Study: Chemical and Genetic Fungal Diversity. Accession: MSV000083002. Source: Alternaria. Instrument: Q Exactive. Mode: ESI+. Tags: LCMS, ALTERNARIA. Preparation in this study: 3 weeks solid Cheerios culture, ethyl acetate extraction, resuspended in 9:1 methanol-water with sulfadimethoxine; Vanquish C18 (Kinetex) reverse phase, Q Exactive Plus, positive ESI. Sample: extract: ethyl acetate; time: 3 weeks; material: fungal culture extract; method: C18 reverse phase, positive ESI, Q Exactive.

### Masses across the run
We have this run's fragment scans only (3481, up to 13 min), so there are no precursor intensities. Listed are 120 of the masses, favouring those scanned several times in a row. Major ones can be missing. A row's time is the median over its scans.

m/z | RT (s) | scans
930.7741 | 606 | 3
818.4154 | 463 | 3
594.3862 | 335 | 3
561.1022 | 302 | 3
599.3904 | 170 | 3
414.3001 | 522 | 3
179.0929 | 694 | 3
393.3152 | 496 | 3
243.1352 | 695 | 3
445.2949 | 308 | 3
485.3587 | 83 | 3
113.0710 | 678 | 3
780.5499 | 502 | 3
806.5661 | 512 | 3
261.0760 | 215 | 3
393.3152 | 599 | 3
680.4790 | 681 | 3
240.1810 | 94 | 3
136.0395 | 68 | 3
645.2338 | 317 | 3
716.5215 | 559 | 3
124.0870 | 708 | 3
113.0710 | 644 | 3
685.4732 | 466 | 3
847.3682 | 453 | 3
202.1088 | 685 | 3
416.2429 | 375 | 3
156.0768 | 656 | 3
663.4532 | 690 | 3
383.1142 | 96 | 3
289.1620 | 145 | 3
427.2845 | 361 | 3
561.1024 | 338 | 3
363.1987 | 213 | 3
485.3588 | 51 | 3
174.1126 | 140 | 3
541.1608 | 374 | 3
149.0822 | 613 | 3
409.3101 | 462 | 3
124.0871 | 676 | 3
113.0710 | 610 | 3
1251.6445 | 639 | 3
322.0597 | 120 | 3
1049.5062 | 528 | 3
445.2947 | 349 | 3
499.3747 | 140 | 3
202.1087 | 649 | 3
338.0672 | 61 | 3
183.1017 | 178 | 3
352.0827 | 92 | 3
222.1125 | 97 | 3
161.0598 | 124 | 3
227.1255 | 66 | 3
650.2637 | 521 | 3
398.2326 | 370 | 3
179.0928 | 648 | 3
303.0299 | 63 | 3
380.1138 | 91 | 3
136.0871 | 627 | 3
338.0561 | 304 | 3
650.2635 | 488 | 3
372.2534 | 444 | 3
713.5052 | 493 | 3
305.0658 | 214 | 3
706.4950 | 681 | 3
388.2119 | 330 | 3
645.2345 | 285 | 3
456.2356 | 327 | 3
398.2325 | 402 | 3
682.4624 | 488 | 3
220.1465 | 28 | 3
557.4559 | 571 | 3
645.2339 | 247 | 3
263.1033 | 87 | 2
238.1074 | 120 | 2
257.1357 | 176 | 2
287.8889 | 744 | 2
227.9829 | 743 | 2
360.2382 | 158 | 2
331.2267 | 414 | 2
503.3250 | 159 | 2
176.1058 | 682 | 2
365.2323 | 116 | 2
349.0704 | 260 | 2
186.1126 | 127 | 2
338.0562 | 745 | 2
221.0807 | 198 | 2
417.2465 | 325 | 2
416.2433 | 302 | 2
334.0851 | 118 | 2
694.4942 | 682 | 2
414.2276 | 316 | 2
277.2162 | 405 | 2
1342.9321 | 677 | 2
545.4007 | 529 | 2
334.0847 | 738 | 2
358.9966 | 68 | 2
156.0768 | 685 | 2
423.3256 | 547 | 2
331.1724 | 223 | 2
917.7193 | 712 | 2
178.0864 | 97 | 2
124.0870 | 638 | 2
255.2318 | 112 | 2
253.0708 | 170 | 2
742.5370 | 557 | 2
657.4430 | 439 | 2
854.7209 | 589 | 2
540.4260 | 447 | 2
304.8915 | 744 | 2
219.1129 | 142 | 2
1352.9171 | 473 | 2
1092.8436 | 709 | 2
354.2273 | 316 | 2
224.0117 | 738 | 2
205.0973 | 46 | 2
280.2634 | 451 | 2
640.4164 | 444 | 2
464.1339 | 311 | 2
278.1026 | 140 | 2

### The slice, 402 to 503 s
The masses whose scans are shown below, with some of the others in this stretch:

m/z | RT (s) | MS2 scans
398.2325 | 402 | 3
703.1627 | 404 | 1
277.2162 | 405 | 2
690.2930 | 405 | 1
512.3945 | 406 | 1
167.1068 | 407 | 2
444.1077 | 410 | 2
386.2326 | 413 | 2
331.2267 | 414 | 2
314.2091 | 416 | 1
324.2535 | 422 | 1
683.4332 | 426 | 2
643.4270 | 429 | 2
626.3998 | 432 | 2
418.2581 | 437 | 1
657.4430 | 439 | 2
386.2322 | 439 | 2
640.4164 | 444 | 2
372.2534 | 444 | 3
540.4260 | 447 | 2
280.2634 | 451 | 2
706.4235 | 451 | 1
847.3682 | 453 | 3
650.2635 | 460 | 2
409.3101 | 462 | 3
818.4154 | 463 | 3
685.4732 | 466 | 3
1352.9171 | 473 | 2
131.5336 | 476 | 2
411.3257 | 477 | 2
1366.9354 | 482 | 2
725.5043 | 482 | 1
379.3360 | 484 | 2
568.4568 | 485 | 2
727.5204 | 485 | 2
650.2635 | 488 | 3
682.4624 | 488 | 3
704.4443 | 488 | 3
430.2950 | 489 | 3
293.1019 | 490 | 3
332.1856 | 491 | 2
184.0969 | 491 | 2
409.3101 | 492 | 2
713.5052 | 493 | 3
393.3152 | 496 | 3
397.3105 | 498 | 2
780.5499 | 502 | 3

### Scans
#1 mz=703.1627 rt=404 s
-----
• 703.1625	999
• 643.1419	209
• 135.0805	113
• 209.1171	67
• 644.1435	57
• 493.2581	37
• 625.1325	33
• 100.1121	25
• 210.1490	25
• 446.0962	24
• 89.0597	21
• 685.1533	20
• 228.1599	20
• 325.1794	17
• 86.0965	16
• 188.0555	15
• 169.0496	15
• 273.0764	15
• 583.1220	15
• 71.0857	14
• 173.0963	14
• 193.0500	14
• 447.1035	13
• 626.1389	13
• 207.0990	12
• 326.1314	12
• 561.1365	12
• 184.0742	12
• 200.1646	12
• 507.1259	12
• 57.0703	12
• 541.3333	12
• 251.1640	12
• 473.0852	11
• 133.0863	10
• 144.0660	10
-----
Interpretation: Composition C34H32NaO15+; not identified further. Estimated probability 0.94.
Fragment ions: 57.0703 C4H9+; 71.0857 C5H11+; 89.0597 C4H9O2+; 133.0863 C6H13O3+; 135.0805 C9H11O+; 169.0496 C8H9O4+; 173.0963 C12H13O+; 193.0500 C10H9O4+; 207.0990 C10H16NaO3+; 209.1171 C12H17O3+; 251.1640 C15H23O3+; 273.0764 C15H13O5+; 325.1794 C21H25O3+; 446.0962 C23H19NaO8+•; 447.1035 C23H20NaO8+; 507.1259 C25H24NaO10+ (C9H8O5 lost); 561.1365 C28H26NaO11+ (C6H6O4 lost); 643.1419 C32H28NaO13+ (C2H4O2 lost); 685.1533 C34H30NaO14+ (H2O lost); 703.1625 C34H32NaO15+ precursor

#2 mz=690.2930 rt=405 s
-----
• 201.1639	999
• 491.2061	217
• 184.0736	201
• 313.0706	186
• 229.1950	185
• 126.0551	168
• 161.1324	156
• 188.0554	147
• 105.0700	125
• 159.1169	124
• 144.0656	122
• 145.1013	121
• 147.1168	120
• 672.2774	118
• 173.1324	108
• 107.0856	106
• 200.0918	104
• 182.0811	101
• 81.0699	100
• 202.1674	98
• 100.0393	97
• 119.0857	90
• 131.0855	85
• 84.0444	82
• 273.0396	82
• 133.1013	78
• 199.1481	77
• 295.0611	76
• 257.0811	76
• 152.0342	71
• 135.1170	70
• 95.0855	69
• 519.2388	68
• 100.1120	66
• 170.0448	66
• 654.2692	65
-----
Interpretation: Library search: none. No confident formula. Fragments with one fitting formula: 173.1324 C13H17+, 161.1324 C12H17+, 159.1169 C12H15+, 147.1168 C11H15+, 145.1013 C11H13+, 144.0656 C6H10NO3+, 135.1170 C10H15+, 133.1013 C10H13+, 131.0855 C10H11+, 126.0551 C6H8NO2+, 119.0857 C9H11+, 107.0856 C8H11+, 105.0700 C8H9+, 100.1120 C6H14N+, 100.0393 C4H6NO2+, 95.0855 C7H11+, 84.0444 C4H6NO+, 81.0699 C6H9+.

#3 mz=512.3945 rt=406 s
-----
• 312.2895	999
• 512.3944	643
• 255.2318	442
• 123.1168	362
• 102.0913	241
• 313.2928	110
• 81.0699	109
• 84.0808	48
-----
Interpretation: Ion formula probably C29H54NO6+. Estimated probability 0.77.
Fragment ions: 81.0699 C6H9+; 84.0808 C5H10N+; 102.0913 C5H12NO+; 123.1168 C9H15+; 255.2318 C16H31O2+; 312.2895 C19H38NO2+; 512.3944 C29H54NO6+ precursor

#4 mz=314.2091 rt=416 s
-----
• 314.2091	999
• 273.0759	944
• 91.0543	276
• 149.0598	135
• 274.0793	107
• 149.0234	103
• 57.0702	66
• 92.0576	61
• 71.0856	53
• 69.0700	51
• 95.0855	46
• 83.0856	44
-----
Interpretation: Ion formula probably C18H29NNaO2+. This ion alone may not settle the call.

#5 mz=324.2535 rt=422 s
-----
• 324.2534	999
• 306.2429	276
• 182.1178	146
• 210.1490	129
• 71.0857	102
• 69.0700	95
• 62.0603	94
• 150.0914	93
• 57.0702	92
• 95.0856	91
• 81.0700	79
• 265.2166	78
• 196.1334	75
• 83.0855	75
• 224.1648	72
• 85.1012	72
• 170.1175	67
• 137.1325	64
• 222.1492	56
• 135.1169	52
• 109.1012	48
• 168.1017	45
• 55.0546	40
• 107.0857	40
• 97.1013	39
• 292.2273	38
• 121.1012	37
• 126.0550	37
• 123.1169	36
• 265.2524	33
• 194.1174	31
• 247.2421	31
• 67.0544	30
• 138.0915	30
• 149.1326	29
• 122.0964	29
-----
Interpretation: C19H34NO3+; most likely C19H33NO3 as [M+H]+. No structure assigned. Estimated probability 0.82.
Fragment ions: 55.0546 C4H7+; 57.0702 C4H9+; 62.0603 C2H8NO+; 67.0544 C5H7+; 69.0700 C5H9+; 71.0857 C5H11+; 81.0700 C6H9+; 83.0855 C6H11+; 85.1012 C6H13+; 95.0856 C7H11+; 97.1013 C7H13+; 107.0857 C8H11+; 109.1012 C8H13+; 121.1012 C9H13+; 122.0964 C8H12N+; 123.1169 C9H15+; 126.0550 C6H8NO2+ (C13H26O lost); 135.1169 C10H15+ (C9H19NO3 lost); 137.1325 C10H17+ (C9H17NO3 lost); 138.0915 C8H12NO+ (C11H22O2 lost); 149.1326 C11H17+ (C8H17NO3 lost); 150.0914 C9H12NO+ (C10H22O2 lost); 168.1017 C9H14NO2+ (C10H20O lost); 170.1175 C9H16NO2+ (C10H18O lost); 182.1178 C10H16NO2+ (C9H18O lost); 194.1174 C11H16NO2+ (C8H18O lost); 196.1334 C11H18NO2+ (C8H16O lost); 210.1490 C12H20NO2+ (C7H14O lost); 222.1492 C13H20NO2+ (C6H14O lost); 224.1648 C13H22NO2+ (C6H12O lost); 247.2421 C18H31+ (CH3NO3 lost); 265.2166 C17H29O2+ (C2H5NO lost); 265.2524 C18H33O+ (CHNO2 lost); 292.2273 C18H30NO2+ (CH4O lost); 306.2429 C19H32NO2+ (H2O lost); 324.2534 C19H34NO3+ precursor

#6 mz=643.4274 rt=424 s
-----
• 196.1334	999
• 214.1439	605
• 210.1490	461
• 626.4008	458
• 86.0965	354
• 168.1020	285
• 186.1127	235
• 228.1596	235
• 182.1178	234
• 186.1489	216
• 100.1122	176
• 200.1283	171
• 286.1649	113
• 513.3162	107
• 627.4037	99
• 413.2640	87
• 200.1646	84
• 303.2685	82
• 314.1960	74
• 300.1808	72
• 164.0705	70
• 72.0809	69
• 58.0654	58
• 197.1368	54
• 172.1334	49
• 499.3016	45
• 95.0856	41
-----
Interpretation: Tentatively CCC(C)C1C(=O)OC(C(C)C)C(=O)N(C)C(C(C)CC)C(=O)OC(C)C(=O)N(C)C(C(C)CC)C(=O)OC(C)C(=O)N1C or a related isomer (C32H55N3O9, [M+NH4]+). Estimated probability 0.52. Likely class: Peptidomimetics.
Fragment ions: 58.0654 C3H8N+; 72.0809 C4H10N+; 86.0965 C5H12N+; 95.0856 C7H11+; 100.1122 C6H14N+; 164.0705 C9H10NO2+; 168.1020 C9H14NO2+; 172.1334 C9H18NO2+; 182.1178 C10H16NO2+; 186.1127 C9H16NO3+; 186.1489 C10H20NO2+; 196.1334 C11H18NO2+; 200.1283 C10H18NO3+; 200.1646 C11H22NO2+; 210.1490 C12H20NO2+; 214.1439 C11H20NO3+; 228.1596 C12H22NO3+; 286.1649 C14H24NO5+; 300.1808 C15H26NO5+; 303.2685 C21H35O+; 314.1960 C16H28NO5+; 413.2640 C21H37N2O6+; 499.3016 C25H43N2O8+ (C7H16N2O lost); 513.3162 C26H45N2O8+ (C6H14N2O lost); 626.4008 C32H56N3O9+ (NH3 lost)

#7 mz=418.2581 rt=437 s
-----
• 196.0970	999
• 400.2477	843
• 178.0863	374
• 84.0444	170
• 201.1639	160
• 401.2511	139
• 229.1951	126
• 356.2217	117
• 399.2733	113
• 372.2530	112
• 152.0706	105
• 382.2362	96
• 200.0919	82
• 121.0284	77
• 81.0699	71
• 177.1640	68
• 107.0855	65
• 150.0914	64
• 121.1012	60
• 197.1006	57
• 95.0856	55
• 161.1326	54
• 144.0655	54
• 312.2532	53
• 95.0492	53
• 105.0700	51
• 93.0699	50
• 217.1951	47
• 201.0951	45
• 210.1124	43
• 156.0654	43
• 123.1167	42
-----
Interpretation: Ion formula probably C24H36NO5+. Estimated probability 0.52.
Fragment ions: 81.0699 C6H9+; 84.0444 C4H6NO+; 93.0699 C7H9+; 95.0492 C6H7O+; 95.0856 C7H11+; 105.0700 C8H9+; 107.0855 C8H11+; 121.0284 C7H5O2+; 121.1012 C9H13+; 123.1167 C9H15+; 144.0655 C6H10NO3+; 150.0914 C9H12NO+; 152.0706 C8H10NO2+; 156.0654 C7H10NO3+; 161.1326 C12H17+; 177.1640 C13H21+; 178.0863 C10H12NO2+; 196.0970 C10H14NO3+; 200.0919 C9H14NO4+; 201.1639 C15H21+; 210.1124 C11H16NO3+; 217.1951 C16H25+; 229.1951 C17H25+ (C7H11NO5 lost); 356.2217 C22H30NO3+ (C2H6O2 lost); 372.2530 C23H34NO3+ (CH2O2 lost); 400.2477 C24H34NO4+ (H2O lost)

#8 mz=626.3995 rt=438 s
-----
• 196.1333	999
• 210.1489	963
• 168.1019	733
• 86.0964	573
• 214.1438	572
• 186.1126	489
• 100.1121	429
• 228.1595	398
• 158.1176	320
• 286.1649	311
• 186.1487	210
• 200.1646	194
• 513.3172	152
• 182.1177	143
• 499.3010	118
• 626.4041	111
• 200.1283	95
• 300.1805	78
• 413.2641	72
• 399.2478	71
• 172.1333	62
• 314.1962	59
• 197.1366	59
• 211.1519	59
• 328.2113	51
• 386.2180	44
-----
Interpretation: This mass peaks at the same time as that of scan 6, and the two masses fit one molecule, C32H55N3O9, as [M+NH4]+ there and [M+H]+ here. That would make the ion C32H56N3O9+.
Fragment ions: 86.0964 C5H12N+; 100.1121 C6H14N+; 158.1176 C8H16NO2+; 168.1019 C9H14NO2+; 172.1333 C9H18NO2+; 182.1177 C10H16NO2+; 186.1126 C9H16NO3+; 186.1487 C10H20NO2+; 196.1333 C11H18NO2+; 200.1283 C10H18NO3+; 200.1646 C11H22NO2+; 210.1489 C12H20NO2+; 214.1438 C11H20NO3+; 228.1595 C12H22NO3+; 286.1649 C14H24NO5+; 300.1805 C15H26NO5+; 314.1962 C16H28NO5+; 328.2113 C17H30NO5+; 386.2180 C19H32NO7+; 399.2478 C20H35N2O6+; 413.2641 C21H37N2O6+; 499.3010 C25H43N2O8+ (C7H13NO lost); 513.3172 C26H45N2O8+ (C6H11NO lost); 626.4041 C32H56N3O9+ precursor

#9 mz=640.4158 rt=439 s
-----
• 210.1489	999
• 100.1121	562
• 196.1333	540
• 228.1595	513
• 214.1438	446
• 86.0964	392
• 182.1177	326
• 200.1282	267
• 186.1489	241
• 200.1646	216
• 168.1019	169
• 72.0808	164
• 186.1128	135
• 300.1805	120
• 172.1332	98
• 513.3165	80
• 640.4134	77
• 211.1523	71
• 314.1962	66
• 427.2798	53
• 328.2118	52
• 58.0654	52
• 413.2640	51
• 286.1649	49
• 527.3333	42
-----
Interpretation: Composition C33H58N3O9+; not identified further. Estimated probability 1.00. Likely class: Peptidomimetics.
Fragment ions: 58.0654 C3H8N+; 72.0808 C4H10N+; 86.0964 C5H12N+; 100.1121 C6H14N+; 168.1019 C9H14NO2+; 172.1332 C9H18NO2+; 182.1177 C10H16NO2+; 186.1128 C9H16NO3+; 186.1489 C10H20NO2+; 196.1333 C11H18NO2+; 200.1282 C10H18NO3+; 200.1646 C11H22NO2+; 210.1489 C12H20NO2+; 214.1438 C11H20NO3+; 228.1595 C12H22NO3+; 286.1649 C14H24NO5+; 300.1805 C15H26NO5+; 314.1962 C16H28NO5+; 328.2118 C17H30NO5+; 413.2640 C21H37N2O6+; 427.2798 C22H39N2O6+; 513.3165 C26H45N2O8+ (C7H13NO lost); 527.3333 C27H47N2O8+ (C6H11NO lost); 640.4134 C33H58N3O9+ precursor

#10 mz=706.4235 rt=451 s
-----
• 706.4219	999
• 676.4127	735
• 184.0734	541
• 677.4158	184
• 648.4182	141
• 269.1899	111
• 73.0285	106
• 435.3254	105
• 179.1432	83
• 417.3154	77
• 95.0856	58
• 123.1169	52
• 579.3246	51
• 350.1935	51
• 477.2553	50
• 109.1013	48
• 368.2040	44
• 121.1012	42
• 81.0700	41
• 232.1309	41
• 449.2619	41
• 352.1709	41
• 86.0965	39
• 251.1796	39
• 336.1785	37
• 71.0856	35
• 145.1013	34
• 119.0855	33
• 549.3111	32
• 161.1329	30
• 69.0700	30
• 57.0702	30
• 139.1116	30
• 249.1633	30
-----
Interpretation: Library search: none. No confident formula. Mass differences fit CH2O to 676.4127. Fragments with one fitting formula: 123.1169 C9H15+, 121.1012 C9H13+, 109.1013 C8H13+, 95.0856 C7H11+, 86.0965 C5H12N+, 81.0700 C6H9+, 73.0285 C3H5O2+.

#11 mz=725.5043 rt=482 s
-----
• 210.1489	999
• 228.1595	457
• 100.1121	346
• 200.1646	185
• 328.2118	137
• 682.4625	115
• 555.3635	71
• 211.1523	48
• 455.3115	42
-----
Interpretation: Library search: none. Candidate ion formulas, none certain: C38H69N4O9+ 0.11. Fragments with one fitting formula: 100.1121 C6H14N+.

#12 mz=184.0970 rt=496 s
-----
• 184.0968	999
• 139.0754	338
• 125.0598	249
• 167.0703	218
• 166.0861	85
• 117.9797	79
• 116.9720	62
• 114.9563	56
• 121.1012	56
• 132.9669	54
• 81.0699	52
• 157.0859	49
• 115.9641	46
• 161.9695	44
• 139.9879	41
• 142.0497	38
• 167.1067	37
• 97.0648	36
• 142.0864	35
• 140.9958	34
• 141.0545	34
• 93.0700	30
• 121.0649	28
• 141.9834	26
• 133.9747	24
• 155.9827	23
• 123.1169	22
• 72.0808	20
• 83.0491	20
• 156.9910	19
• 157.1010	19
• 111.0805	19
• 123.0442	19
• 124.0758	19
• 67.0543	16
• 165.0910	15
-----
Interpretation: Composition C9H14NO3+; not identified further. Estimated probability 0.99.
Fragment ions: 67.0543 C5H7+ (C4H7NO3 lost); 72.0808 C4H10N+ (C5H4O3 lost); 81.0699 C6H9+ (C3H5NO3 lost); 83.0491 C5H7O+ (C4H7NO2 lost); 93.0700 C7H9+ (C2H5NO3 lost); 97.0648 C6H9O+ (C3H5NO2 lost); 111.0805 C7H11O+ (C2H3NO2 lost); 121.0649 C8H9O+ (CH5NO2 lost); 123.0442 C7H7O2+ (C2H7NO lost); 124.0758 C7H10NO+ (C2H4O2 lost); 125.0598 C7H9O2+ (C2H5NO lost); 139.0754 C8H11O2+ (CH3NO lost); 141.0545 C7H9O3+ (C2H5N lost); 142.0497 C6H8NO3+ (C3H6 lost); 142.0864 C7H12NO2+ (C2H2O lost); 157.0859 C8H13O3+ (HCN lost); 166.0861 C9H12NO2+ (H2O lost); 167.0703 C9H11O3+ (NH3 lost); 184.0968 C9H14NO3+ precursor

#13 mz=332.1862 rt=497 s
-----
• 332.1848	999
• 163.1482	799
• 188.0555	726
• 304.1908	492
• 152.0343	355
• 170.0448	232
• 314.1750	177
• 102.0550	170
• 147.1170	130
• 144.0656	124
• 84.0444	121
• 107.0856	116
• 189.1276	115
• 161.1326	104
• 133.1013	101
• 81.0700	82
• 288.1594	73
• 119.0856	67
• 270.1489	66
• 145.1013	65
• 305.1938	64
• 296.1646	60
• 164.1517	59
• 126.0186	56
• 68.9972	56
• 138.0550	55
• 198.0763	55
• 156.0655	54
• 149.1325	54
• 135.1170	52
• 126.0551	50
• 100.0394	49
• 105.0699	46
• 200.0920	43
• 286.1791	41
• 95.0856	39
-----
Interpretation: Composition C19H26NO4+; not identified further. Estimated probability 1.00.
Fragment ions: 68.9972 C3HO2+; 81.0700 C6H9+; 84.0444 C4H6NO+; 95.0856 C7H11+; 100.0394 C4H6NO2+; 102.0550 C4H8NO2+; 105.0699 C8H9+; 107.0856 C8H11+; 119.0856 C9H11+; 126.0186 C5H4NO3+; 126.0551 C6H8NO2+; 133.1013 C10H13+ (C9H13NO4 lost); 135.1170 C10H15+ (C9H11NO4 lost); 138.0550 C7H8NO2+ (C12H18O2 lost); 144.0656 C6H10NO3+ (C13H16O lost); 145.1013 C11H13+ (C8H13NO4 lost); 147.1170 C11H15+ (C8H11NO4 lost); 149.1325 C11H17+ (C8H9NO4 lost); 152.0343 C7H6NO3+ (C12H20O lost); 156.0655 C7H10NO3+ (C12H16O lost); 161.1326 C12H17+ (C7H9NO4 lost); 163.1482 C12H19+ (C7H7NO4 lost); 170.0448 C7H8NO4+ (C12H18 lost); 189.1276 C13H17O+ (C6H9NO3 lost); 198.0763 C9H12NO4+ (C10H14 lost); 200.0920 C9H14NO4+ (C10H12 lost); 270.1489 C17H20NO2+ (C2H6O2 lost); 288.1594 C17H22NO3+ (C2H4O lost); 296.1646 C19H22NO2+ (2 H2O lost); 304.1908 C18H26NO3+ (CO lost); 314.1750 C19H24NO3+ (H2O lost); 332.1848 C19H26NO4+ precursor

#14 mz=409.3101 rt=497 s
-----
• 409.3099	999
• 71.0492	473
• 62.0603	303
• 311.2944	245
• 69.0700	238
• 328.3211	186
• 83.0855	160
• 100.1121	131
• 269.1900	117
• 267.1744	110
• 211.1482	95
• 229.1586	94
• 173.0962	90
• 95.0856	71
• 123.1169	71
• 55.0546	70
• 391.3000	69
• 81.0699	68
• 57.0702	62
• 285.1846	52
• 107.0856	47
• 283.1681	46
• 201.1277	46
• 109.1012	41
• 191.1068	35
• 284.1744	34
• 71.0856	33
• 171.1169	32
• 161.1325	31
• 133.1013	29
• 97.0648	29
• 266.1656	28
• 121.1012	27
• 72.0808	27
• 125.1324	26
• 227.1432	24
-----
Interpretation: Composition C28H41O2+; not identified further. Estimated probability 0.94.
Fragment ions: 55.0546 C4H7+; 57.0702 C4H9+; 69.0700 C5H9+; 71.0492 C4H7O+; 71.0856 C5H11+; 81.0699 C6H9+; 83.0855 C6H11+; 95.0856 C7H11+; 97.0648 C6H9O+; 107.0856 C8H11+; 109.1012 C8H13+; 121.1012 C9H13+; 123.1169 C9H15+; 125.1324 C9H17+; 133.1013 C10H13+; 161.1325 C12H17+; 171.1169 C13H15+; 173.0962 C12H13O+; 191.1068 C12H15O2+; 201.1277 C14H17O+; 211.1482 C16H19+ (C12H22O2 lost); 227.1432 C16H19O+ (C12H22O lost); 229.1586 C16H21O+ (C12H20O lost); 267.1744 C19H23O+ (C9H18O lost); 269.1900 C19H25O+ (C9H16O lost); 285.1846 C19H25O2+ (C9H16 lost); 391.3000 C28H39O+ (H2O lost); 409.3099 C28H41O2+ precursor

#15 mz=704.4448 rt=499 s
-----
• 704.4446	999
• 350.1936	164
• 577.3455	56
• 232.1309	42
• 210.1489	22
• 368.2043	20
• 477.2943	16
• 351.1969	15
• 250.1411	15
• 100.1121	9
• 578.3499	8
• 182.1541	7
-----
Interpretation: Putatively Enniatin A (C36H63N3O9, [M+Na]+): CCC(C)C1C(=O)OC(C(C)C)C(=O)N(C)C(C(C)CC)C(=O)OC(C(C)C)C(=O)N(C)C(C(C)CC)C(=O)OC(C(C)C)C(=O)N1C No standard was run, so an isomer is possible. Class: Peptidomimetics.
Fragment ions: 100.1121 C6H14N+; 182.1541 C11H20NO+; 210.1489 C12H20NO2+; 232.1309 C12H19NNaO2+; 250.1411 C12H21NNaO3+; 577.3455 C29H50N2NaO8+ (C7H13NO lost); 704.4446 C36H63N3NaO9+ precursor

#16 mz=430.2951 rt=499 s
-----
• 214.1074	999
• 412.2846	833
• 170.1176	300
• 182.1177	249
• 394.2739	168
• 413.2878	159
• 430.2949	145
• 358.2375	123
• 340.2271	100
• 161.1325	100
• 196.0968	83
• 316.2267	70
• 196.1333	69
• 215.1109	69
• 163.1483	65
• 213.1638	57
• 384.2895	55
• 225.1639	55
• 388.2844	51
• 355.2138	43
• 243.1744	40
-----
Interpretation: Level 2: C26H39NO4 | [M+H]+ | CCC(C)c1c(O)c(C(=O)C2C3C(C)CC(C)CC3C=CC2C2(C)OC2C)c(O)n1C.
Fragment ions: 161.1325 C12H17+; 163.1483 C12H19+; 170.1176 C9H16NO2+ (*c1c(O)c(C(C)CC)n(C)c1O); 182.1177 C10H16NO2+; 196.0968 C10H14NO3+ (*C(=O)c1c(O)c(C(C)CC)n(C)c1O); 196.1333 C11H18NO2+; 213.1638 C16H21+; 214.1074 C10H16NO4+; 225.1639 C17H21+; 243.1744 C17H23O+ (C9H17NO3 lost); 316.2267 C20H30NO2+ (C6H10O2 lost); 340.2271 C22H30NO2+ (C4H10O2 lost); 358.2375 C22H32NO3+ (*C1C=CC2CC(C)CC(C)C2C1C(=O)c1c(O)c(C(C)CC)n(C)c1O); 384.2895 C25H38NO2+ (CH2O2 lost); 388.2844 C24H38NO3+ (C2H2O lost); 394.2739 C26H36NO2+ (2 H2O lost); 412.2846 C26H38NO3+ (H2O lost); 430.2949 C26H40NO4+ precursor

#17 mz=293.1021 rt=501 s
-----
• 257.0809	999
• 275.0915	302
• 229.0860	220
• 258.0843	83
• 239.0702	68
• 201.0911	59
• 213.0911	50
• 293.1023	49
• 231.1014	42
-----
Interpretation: Putatively Altenuene (C15H16O6, [M+H]+): COc1cc(O)c2c(c1)C1=CC(O)C(O)CC1(C)OC2=O. Compound class: Organoheterocyclic compounds / Benzopyrans.
Fragment ions: 201.0911 C13H13O2+ (C2H4O4 lost); 213.0911 C14H13O2+ (CH4O4 lost); 229.0860 C14H13O3+ (CH2O2 + H2O lost); 231.1014 C14H15O3+ (CH2O3 lost); 239.0702 C15H11O3+ (3 H2O lost); 257.0809 C15H13O4+ (2 H2O lost); 275.0915 C15H15O5+ (H2O lost); 293.1023 C15H17O6+ precursor

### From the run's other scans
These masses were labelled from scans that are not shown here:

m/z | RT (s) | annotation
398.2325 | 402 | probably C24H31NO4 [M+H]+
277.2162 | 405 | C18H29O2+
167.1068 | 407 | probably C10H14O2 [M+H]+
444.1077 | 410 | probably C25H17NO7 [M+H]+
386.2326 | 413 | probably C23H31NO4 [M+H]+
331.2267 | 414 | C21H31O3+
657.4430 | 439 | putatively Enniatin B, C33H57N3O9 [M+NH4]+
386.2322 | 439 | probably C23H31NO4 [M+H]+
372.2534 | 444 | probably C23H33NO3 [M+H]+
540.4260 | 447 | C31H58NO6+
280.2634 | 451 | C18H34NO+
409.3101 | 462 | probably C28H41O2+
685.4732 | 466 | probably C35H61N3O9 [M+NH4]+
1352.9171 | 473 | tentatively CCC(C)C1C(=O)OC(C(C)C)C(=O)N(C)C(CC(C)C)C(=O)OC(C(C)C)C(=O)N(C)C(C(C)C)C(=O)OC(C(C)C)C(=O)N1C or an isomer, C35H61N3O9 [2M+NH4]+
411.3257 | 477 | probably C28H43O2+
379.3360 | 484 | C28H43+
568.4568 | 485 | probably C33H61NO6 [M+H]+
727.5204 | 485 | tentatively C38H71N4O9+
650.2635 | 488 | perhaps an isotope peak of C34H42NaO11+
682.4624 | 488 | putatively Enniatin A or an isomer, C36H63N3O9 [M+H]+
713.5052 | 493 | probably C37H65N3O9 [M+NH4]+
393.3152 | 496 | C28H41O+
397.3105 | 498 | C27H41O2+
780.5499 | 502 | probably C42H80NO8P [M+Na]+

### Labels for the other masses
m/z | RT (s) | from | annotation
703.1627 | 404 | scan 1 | C34H32NaO15+
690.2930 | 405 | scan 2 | unlabelled
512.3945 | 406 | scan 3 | tentatively C29H54NO6+
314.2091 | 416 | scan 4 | tentatively C18H29NNaO2+
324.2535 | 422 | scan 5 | probably C19H33NO3 [M+H]+
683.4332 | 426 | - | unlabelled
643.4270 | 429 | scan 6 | tentatively CCC(C)C1C(=O)OC(C(C)C)C(=O)N(C)C(C(C)CC)C(=O)OC(C)C(=O)N(C)C(C(C)CC)C(=O)OC(C)C(=O)N1C or an isomer, C32H55N3O9 [M+NH4]+
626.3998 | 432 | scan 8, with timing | probably [M+H]+ of the molecule that gives 643.4270 (C32H55N3O9)
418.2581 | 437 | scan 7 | tentatively C24H36NO5+
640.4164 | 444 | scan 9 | C33H58N3O9+
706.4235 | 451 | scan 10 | unlabelled
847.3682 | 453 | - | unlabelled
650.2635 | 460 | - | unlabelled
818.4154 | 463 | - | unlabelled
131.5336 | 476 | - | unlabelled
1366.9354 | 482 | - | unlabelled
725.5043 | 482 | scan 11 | unlabelled
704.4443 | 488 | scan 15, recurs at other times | putatively Enniatin A or an isomer, C36H63N3O9 [M+Na]+ (perhaps background, or a peak's tail)
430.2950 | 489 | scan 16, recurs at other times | putatively CCC(C)c1c(O)c(C(=O)C2C3C(C)CC(C)CC3C=CC2C2(C)OC2C)c(O)n1C, C26H39NO4 [M+H]+ (perhaps background, or a peak's tail)
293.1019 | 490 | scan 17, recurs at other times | putatively Altenuene, C15H16O6 [M+H]+ (perhaps background, or a peak's tail)
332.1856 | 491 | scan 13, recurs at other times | C19H26NO4+ (perhaps background, or a peak's tail)
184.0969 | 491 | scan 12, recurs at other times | C9H14NO3+ (perhaps background, or a peak's tail)
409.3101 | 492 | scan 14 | C28H41O2+

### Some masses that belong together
- At 429 s, 2 masses probably come from one molecule, tentatively CCC(C)C1C(=O)OC(C(C)C)C(=O)N(C)C(C(C)CC)C(=O)OC(C)C(=O)N(C)C(C(C)CC)C(=O)OC(C)C(=O)N1C or an isomer (C32H55N3O9): 643.4270 [M+NH4]+ and 626.3998 [M+H]+.